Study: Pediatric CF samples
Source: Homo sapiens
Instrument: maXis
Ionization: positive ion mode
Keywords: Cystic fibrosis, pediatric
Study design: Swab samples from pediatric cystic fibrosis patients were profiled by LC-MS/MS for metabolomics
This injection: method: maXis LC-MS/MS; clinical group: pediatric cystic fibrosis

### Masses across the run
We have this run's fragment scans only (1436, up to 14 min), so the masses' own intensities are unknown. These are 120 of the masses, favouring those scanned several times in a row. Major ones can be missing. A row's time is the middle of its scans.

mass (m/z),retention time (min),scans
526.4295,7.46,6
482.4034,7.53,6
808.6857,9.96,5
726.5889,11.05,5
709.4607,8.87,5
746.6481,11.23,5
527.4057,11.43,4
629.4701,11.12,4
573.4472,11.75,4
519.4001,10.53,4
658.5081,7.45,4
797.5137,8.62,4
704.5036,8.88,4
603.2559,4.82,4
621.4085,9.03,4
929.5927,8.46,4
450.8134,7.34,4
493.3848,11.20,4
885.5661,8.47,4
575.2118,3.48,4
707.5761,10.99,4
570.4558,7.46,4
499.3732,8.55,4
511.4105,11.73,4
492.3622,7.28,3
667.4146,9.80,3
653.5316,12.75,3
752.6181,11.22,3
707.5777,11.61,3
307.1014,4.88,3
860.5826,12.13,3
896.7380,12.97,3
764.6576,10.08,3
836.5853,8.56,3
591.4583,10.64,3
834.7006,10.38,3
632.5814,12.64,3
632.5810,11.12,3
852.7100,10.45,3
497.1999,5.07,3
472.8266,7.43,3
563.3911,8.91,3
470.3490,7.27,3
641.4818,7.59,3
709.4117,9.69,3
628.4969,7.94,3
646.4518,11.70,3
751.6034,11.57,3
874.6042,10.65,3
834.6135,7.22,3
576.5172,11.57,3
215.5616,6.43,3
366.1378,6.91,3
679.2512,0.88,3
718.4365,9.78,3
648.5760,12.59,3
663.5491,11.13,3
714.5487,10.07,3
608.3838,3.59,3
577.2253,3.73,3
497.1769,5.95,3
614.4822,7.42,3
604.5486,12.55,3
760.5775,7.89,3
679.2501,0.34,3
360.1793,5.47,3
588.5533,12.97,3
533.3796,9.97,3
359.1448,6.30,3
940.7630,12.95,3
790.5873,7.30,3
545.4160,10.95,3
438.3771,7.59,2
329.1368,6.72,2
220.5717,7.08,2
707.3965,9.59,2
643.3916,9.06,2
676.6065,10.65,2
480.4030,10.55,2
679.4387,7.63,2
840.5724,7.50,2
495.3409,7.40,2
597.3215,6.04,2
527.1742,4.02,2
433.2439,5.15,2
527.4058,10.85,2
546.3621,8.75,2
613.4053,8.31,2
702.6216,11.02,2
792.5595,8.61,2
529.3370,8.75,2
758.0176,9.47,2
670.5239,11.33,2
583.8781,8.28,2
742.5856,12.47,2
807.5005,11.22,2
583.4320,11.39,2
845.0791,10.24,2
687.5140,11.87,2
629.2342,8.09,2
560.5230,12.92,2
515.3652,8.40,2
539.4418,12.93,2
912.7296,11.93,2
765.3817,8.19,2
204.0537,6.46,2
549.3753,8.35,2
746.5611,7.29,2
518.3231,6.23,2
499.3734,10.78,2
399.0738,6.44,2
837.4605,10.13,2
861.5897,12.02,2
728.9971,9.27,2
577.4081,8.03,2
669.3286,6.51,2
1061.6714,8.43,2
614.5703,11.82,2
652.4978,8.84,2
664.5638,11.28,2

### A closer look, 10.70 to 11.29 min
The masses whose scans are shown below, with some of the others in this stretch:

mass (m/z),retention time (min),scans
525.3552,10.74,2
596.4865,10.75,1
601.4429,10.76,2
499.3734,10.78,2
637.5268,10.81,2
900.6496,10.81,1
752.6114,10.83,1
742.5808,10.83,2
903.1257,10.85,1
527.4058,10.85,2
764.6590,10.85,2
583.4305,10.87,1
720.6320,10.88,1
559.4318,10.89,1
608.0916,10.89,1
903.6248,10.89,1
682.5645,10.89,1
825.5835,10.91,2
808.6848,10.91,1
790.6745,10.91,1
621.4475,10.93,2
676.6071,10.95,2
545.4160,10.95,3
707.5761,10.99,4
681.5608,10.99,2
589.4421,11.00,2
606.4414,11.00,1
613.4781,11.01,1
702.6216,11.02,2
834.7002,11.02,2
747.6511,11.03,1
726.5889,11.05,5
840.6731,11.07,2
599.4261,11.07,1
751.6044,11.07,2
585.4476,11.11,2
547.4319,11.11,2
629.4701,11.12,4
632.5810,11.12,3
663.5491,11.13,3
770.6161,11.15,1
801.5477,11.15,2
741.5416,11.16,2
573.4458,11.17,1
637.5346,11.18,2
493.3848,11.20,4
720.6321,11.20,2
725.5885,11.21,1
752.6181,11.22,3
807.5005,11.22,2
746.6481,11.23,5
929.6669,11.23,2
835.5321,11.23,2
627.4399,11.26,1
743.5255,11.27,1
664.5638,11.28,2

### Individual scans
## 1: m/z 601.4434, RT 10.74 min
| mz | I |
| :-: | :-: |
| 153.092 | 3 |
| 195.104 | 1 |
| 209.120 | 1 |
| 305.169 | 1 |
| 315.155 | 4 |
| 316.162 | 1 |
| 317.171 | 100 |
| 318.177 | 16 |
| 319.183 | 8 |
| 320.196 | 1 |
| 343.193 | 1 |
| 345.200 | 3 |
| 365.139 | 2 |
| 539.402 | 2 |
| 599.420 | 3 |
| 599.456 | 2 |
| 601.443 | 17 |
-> Tentative composition C37H61O6+. A better scan would help confirm this. Some main peaks are unassigned, so the spectrum may be mixed.

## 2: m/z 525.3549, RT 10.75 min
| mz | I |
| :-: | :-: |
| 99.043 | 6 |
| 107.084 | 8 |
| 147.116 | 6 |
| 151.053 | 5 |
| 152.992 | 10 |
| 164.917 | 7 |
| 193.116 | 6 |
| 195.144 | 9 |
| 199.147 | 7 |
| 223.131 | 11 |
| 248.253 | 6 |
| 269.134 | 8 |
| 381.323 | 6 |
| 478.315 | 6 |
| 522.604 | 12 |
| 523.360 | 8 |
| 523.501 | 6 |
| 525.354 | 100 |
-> Tentative composition C31H50NaO5+. A better scan would help confirm this.

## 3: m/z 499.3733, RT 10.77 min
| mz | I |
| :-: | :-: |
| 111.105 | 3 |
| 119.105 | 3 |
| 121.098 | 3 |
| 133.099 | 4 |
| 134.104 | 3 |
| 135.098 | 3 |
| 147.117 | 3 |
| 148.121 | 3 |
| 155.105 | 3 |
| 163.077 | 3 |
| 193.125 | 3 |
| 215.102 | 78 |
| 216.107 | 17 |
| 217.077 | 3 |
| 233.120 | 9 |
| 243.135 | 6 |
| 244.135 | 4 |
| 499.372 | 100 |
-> Tentative composition C30H52NaO4+. A better scan would help confirm this.

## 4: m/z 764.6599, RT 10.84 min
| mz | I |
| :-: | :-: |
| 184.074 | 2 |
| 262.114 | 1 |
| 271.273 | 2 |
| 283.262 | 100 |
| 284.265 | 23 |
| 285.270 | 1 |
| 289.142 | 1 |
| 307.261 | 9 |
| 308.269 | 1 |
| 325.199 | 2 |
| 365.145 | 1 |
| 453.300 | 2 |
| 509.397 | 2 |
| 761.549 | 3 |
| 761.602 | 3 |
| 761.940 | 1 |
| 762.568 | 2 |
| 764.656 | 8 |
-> Tentative composition C43H90NO9+.
Peak formulas, by exact mass: 283.262 = C18H35O2+; 307.261 = C20H35O2+; 764.656 = C43H90NO9+ precursor
Candidates for C43H86O9 [M+NH4]+, with the chance of each: CCCCCCCCCCCCCCCC(=O)OCCOCCOCCOCCOCCOCCOCCOCCCCCCCCCCCCC 0.48; none of these 0.52

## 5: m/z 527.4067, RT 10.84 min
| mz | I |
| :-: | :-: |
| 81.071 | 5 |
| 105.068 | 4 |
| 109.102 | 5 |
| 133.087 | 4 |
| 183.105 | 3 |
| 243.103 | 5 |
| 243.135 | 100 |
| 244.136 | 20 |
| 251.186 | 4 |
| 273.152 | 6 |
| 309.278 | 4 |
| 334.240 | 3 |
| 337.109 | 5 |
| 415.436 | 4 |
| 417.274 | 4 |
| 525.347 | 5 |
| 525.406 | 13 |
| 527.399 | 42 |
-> Tentative composition C32H56NaO4+.
Peak formulas, by exact mass: 109.102 = C8H13+; 243.135 = C14H20NaO2+; 309.278 = C20H37O2+

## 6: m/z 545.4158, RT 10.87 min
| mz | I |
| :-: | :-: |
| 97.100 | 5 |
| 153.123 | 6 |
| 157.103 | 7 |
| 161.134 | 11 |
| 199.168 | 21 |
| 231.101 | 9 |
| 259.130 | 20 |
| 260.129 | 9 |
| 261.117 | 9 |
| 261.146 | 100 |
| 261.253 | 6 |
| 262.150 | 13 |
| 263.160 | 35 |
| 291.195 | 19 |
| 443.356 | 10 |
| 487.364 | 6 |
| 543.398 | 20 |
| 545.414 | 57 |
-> Ion C32H58NaO5+, likely [M+Na]+ of C32H58O5; structure open. A better scan would help confirm this.
Peak formulas, by exact mass: 199.168 = C12H23O2+; 259.130 = C14H20NaO3+; 261.146 = C14H22NaO3+; 263.160 = C14H24NaO3+; 291.195 = C18H27O3+; 545.414 = C32H58NaO5+ precursor

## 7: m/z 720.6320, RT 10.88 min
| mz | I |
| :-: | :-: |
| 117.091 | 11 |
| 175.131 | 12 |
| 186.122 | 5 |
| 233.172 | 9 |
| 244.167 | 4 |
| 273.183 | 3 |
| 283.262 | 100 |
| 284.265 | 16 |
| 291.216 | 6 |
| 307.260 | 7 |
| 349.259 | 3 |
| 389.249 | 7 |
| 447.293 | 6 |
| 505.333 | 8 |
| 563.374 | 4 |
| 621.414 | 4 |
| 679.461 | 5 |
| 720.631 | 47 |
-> [M+NH4]+ of C41H82O8; a weak lead is CCCCCCCCCCCCCCCC(=O)OCCOCCOCCOCCOCCOCCOCCCCCCCCCCCCC or something close to it. A better scan would help confirm this.
Peak formulas, by exact mass: 117.091 = C6H13O2+; 283.262 = C18H35O2+; 291.216 = C15H31O5+; 720.631 = C41H86NO8+ precursor

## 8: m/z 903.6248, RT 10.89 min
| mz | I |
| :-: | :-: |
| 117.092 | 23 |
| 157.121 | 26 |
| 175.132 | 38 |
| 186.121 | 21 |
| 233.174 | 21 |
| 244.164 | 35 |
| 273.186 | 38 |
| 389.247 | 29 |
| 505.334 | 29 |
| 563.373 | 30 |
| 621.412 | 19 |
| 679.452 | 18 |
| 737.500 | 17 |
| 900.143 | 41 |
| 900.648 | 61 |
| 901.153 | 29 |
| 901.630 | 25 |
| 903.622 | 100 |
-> Unassigned.

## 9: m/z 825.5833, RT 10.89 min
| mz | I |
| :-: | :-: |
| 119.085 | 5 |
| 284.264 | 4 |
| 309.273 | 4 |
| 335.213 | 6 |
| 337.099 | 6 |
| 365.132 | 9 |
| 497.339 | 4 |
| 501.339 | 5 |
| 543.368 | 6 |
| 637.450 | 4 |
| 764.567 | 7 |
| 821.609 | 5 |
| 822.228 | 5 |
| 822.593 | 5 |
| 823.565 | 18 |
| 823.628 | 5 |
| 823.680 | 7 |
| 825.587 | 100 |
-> Low-mass fragments fit 119.085 C9H11+.

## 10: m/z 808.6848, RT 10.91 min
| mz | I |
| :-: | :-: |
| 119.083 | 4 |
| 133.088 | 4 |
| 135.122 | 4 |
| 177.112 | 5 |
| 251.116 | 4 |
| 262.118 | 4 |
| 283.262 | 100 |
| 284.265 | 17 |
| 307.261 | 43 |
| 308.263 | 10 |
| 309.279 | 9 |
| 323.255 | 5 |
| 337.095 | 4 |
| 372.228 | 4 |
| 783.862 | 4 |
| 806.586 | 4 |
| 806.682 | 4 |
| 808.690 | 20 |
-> Likely CCCCCCCCCCCCCCCC(=O)OCCOCCOCCOCCOCCOCCOCCOCCOCCCCCCCCCCCCC or a close isomer (C45H90O10, [M+NH4]+).
Peak formulas, by exact mass: 283.262 = C18H35O2+; 307.261 = C20H35O2+; 309.279 = C20H37O2+; 808.690 = C45H94NO10+ precursor

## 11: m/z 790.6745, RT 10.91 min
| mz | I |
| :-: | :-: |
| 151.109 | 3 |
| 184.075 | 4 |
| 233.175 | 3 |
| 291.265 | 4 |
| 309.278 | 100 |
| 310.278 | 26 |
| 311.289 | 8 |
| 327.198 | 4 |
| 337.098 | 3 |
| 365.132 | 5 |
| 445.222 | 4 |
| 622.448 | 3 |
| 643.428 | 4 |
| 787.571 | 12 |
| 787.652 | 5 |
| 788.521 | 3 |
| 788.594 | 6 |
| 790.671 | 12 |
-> Ion C45H92NO9+, likely [M+NH4]+ of C45H88O9; structure open.
Peak formulas, by exact mass: 184.075 = C12H10NO+; 309.278 = C20H37O2+; 790.671 = C45H92NO9+ precursor
Candidates for C45H88O9 [M+NH4]+, with the chance of each: CCCCCCCCC=CCCCCCCCC(=O)OCCOCCOCCOCCOCCOCCOCCOCCCCCCCCCCCCC (in silico) 0.20; none of these 0.80

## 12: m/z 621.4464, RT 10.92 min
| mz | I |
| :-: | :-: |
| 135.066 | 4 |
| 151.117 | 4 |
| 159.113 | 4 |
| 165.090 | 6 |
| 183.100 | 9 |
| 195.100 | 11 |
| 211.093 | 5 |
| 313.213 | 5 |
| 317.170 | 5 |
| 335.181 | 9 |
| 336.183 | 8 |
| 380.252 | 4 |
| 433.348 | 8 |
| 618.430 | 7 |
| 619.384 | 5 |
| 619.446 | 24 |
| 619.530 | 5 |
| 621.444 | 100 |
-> Tentative composition C38H62NaO5+. Another ion of the same compound would help confirm this.

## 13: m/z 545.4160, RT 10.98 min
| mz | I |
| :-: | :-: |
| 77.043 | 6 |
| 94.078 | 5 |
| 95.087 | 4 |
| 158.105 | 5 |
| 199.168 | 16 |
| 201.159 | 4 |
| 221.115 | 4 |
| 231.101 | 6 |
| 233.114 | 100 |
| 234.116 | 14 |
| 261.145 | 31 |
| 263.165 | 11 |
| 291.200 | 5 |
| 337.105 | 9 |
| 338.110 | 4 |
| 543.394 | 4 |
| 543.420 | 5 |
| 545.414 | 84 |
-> Ion C32H58NaO5+, likely [M+Na]+ of C32H58O5; structure open. A better scan would help confirm this.
Peak formulas, by exact mass: 199.168 = C12H23O2+; 233.114 = C12H18NaO3+; 261.145 = C14H22NaO3+; 545.414 = C32H58NaO5+ precursor

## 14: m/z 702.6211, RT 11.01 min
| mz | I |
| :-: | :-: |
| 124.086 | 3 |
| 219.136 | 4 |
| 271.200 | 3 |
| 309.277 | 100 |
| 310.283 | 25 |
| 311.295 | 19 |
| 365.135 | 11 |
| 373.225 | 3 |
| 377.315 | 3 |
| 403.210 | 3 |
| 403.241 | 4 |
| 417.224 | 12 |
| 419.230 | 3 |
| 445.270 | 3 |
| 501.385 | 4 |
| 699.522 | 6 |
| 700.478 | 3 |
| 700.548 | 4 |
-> Tentative composition C41H84NO7+.
Peak formulas, by exact mass: 309.277 = C20H37O2+; 311.295 = C20H39O2+

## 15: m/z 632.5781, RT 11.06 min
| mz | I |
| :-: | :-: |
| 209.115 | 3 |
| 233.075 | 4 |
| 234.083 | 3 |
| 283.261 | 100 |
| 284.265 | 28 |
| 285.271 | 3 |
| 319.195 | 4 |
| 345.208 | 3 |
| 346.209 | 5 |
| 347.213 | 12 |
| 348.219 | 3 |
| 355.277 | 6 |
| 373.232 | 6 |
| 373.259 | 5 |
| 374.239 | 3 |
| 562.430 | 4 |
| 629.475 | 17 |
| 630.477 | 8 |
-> Ion formula C37H78NO6+; adduct and structure open. A better scan would help confirm this.

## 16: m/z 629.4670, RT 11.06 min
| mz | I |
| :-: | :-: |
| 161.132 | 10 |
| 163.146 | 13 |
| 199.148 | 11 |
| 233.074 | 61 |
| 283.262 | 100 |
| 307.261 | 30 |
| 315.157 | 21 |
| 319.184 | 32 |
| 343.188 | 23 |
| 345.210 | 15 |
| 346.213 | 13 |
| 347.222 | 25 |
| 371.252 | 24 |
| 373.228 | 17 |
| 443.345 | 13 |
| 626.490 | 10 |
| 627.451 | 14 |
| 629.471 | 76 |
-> Low-mass fragments fit 161.132 C12H17+.

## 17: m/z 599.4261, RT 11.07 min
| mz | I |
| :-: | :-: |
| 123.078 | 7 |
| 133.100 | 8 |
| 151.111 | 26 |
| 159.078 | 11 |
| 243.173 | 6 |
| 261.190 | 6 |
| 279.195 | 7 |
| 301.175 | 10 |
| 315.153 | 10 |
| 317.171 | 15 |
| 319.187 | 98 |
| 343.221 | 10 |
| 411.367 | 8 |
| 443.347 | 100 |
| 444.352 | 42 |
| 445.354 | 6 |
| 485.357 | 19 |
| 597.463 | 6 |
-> Low-mass fragments fit 133.100 C10H13+.

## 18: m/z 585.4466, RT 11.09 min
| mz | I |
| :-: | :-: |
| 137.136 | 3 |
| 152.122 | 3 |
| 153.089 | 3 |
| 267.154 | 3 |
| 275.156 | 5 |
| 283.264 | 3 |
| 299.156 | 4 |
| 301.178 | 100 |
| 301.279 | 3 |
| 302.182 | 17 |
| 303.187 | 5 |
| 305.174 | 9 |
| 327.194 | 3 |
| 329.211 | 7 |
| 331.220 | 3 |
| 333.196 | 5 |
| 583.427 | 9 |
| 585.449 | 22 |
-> Tentative composition C37H61O5+. A better scan would help confirm this.
Peak formulas, by exact mass: 301.178 = C19H25O3+; 305.174 = C18H25O4+; 329.211 = C21H29O3+; 585.449 = C37H61O5+ precursor
Candidates for C37H60O5 [M+H]+, with the chance of each: Hericene C, CCCCCCCCCCCCCCCCCC(=O)OCc1cc(OC)c(CC=C(C)CCC=C(C)C)c(O)c1C=O 0.24; none of these 0.76

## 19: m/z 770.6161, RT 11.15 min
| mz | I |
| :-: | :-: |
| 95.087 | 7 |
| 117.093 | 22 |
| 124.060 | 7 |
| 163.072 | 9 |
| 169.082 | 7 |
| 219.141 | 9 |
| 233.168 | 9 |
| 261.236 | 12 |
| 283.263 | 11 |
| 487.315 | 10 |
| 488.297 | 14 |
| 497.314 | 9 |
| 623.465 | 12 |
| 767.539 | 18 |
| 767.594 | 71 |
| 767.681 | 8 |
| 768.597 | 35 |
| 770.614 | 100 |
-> Not annotated.

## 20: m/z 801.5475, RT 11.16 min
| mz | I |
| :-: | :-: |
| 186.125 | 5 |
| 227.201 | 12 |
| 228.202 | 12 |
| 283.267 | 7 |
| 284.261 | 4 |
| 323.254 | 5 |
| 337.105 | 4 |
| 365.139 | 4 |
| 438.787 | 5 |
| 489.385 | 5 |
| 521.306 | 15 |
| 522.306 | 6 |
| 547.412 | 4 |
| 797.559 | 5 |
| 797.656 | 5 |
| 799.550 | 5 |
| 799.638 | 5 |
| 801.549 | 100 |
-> No confident match or formula.

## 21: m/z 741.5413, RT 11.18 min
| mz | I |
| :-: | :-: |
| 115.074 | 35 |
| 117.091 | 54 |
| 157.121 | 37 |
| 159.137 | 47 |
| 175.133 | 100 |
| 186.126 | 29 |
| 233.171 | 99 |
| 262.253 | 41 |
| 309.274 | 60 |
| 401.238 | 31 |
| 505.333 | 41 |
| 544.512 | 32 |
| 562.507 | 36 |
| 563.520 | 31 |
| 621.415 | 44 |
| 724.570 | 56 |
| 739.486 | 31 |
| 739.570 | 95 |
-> Low-mass fragments fit 117.091 C6H13O2+.

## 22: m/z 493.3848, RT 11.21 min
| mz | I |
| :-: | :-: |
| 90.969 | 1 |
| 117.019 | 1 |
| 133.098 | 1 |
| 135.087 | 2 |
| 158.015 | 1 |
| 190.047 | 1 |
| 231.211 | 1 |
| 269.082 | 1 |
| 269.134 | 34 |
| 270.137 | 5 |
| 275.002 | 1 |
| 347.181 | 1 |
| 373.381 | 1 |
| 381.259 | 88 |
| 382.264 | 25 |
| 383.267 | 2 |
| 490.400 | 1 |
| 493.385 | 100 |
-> Ion C28H54NaO5+, likely [M+Na]+ of C28H54O5; structure open.
Peak formulas, by exact mass: 269.134 = C12H22NaO5+; 381.259 = C20H38NaO5+; 493.385 = C28H54NaO5+ precursor
Candidates for C28H54O5 [M+Na]+, with the chance of each: 2-ethylhexyl 6-[6-(2-ethylhexoxy)-6-oxohexoxy]hexanoate, CCCCC(CC)COC(=O)CCCCCOCCCCCC(=O)OCC(CC)CCCC 0.21; CCCCC(CC)COC(=O)CC(OCC(CC)CCCC)C(=O)OCC(CC)CCCC (in silico) 0.03; none of these 0.76

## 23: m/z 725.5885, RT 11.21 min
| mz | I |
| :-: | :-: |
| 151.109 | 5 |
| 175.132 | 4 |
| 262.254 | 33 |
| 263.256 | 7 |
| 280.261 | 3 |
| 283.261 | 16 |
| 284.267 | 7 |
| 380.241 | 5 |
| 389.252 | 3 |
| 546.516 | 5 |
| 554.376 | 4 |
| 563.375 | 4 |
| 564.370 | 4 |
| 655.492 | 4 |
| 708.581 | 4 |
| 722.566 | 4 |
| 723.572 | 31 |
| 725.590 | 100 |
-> Tentative composition C41H82NaO8+. Another ion of the same compound would help confirm this.

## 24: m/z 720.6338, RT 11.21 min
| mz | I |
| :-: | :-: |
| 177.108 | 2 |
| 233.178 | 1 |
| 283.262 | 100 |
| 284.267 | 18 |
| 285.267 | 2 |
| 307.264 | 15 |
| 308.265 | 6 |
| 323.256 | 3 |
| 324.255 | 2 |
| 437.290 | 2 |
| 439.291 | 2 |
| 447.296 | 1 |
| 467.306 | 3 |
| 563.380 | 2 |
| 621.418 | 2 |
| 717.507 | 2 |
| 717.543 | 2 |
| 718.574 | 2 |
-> [M+NH4]+ of C41H82O8; a weak lead is CCCCCCCCCCCCCCCC(=O)OCCOCCOCCOCCOCCOCCOCCCCCCCCCCCCC or something close to it.
Peak formulas, by exact mass: 283.262 = C18H35O2+; 307.264 = C20H35O2+

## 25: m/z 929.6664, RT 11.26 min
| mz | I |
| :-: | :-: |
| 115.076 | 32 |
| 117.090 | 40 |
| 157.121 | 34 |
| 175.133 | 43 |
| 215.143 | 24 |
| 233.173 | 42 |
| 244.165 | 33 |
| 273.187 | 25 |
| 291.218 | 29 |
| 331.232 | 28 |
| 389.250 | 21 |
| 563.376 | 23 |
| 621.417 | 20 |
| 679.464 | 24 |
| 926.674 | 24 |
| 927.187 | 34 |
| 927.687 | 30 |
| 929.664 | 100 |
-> Low-mass fragments fit 115.076 C6H11O2+.

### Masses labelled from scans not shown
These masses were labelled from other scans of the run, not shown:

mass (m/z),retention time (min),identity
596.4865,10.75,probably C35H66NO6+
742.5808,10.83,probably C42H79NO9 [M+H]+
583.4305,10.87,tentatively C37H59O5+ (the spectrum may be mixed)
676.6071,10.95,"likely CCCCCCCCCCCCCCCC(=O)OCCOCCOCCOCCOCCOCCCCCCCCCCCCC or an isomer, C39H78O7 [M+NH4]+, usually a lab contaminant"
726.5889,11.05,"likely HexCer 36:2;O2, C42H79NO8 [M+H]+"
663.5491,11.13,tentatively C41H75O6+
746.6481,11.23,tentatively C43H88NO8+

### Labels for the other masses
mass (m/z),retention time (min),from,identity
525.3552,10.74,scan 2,tentatively C31H50NaO5+
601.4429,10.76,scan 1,tentatively C37H61O6+ (the spectrum may be mixed)
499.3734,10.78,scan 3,tentatively C30H52NaO4+
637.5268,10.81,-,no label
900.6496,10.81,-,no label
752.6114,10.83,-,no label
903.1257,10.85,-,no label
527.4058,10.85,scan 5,tentatively C32H56NaO4+
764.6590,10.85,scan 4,"tentatively C43H90NO9+, in a PEG-type series, so probably a contaminant"
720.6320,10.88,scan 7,"tentatively CCCCCCCCCCCCCCCC(=O)OCCOCCOCCOCCOCCOCCOCCCCCCCCCCCCC or an isomer, C41H82O8 [M+NH4]+, usually a lab contaminant"
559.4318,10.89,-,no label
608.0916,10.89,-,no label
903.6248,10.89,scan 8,no label
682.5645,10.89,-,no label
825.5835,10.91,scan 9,no label
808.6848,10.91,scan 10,"likely CCCCCCCCCCCCCCCC(=O)OCCOCCOCCOCCOCCOCCOCCOCCOCCCCCCCCCCCCC or an isomer, C45H90O10 [M+NH4]+, usually a lab contaminant"
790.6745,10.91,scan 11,probably C45H88O9 [M+NH4]+
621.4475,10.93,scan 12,tentatively C38H62NaO5+
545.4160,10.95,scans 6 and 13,probably C32H58O5 [M+Na]+
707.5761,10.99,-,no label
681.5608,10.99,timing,"probably [M+Na]+ of the molecule that gives 676.6071 (C39H78O7), usually a lab contaminant"
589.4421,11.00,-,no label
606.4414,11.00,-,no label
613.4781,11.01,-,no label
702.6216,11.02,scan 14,tentatively C41H84NO7+
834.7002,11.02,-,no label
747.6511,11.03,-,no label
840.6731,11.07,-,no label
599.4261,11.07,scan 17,no label
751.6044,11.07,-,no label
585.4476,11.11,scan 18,tentatively C37H61O5+
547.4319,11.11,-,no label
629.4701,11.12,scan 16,no label
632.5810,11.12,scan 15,"probably C37H78NO6+, in a PEG-type series, so probably a contaminant"
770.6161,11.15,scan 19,no label
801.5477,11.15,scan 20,no label
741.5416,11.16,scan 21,no label
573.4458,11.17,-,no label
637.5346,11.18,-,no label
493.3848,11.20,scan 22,probably C28H54O5 [M+Na]+
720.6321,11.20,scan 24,"tentatively CCCCCCCCCCCCCCCC(=O)OCCOCCOCCOCCOCCOCCOCCCCCCCCCCCCC or an isomer, C41H82O8 [M+NH4]+, usually a lab contaminant"
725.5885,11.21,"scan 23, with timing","probably [M+Na]+ of the molecule that gives 720.6321 (C41H82O8), usually a lab contaminant"
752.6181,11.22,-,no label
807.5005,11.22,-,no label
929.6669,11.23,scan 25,no label
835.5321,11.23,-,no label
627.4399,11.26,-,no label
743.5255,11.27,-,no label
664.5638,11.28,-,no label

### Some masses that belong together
- At 10.95 min, 2 masses probably come from one molecule, likely CCCCCCCCCCCCCCCC(=O)OCCOCCOCCOCCOCCOCCCCCCCCCCCCC or an isomer (C39H78O7), usually a lab contaminant: 676.6071 [M+NH4]+ and 681.5608 [M+Na]+.
- At 11.20 min, 2 masses probably come from one molecule, tentatively CCCCCCCCCCCCCCCC(=O)OCCOCCOCCOCCOCCOCCOCCCCCCCCCCCCC or an isomer (C41H82O8), usually a lab contaminant: 720.6321 [M+NH4]+ and 725.5885 [M+Na]+.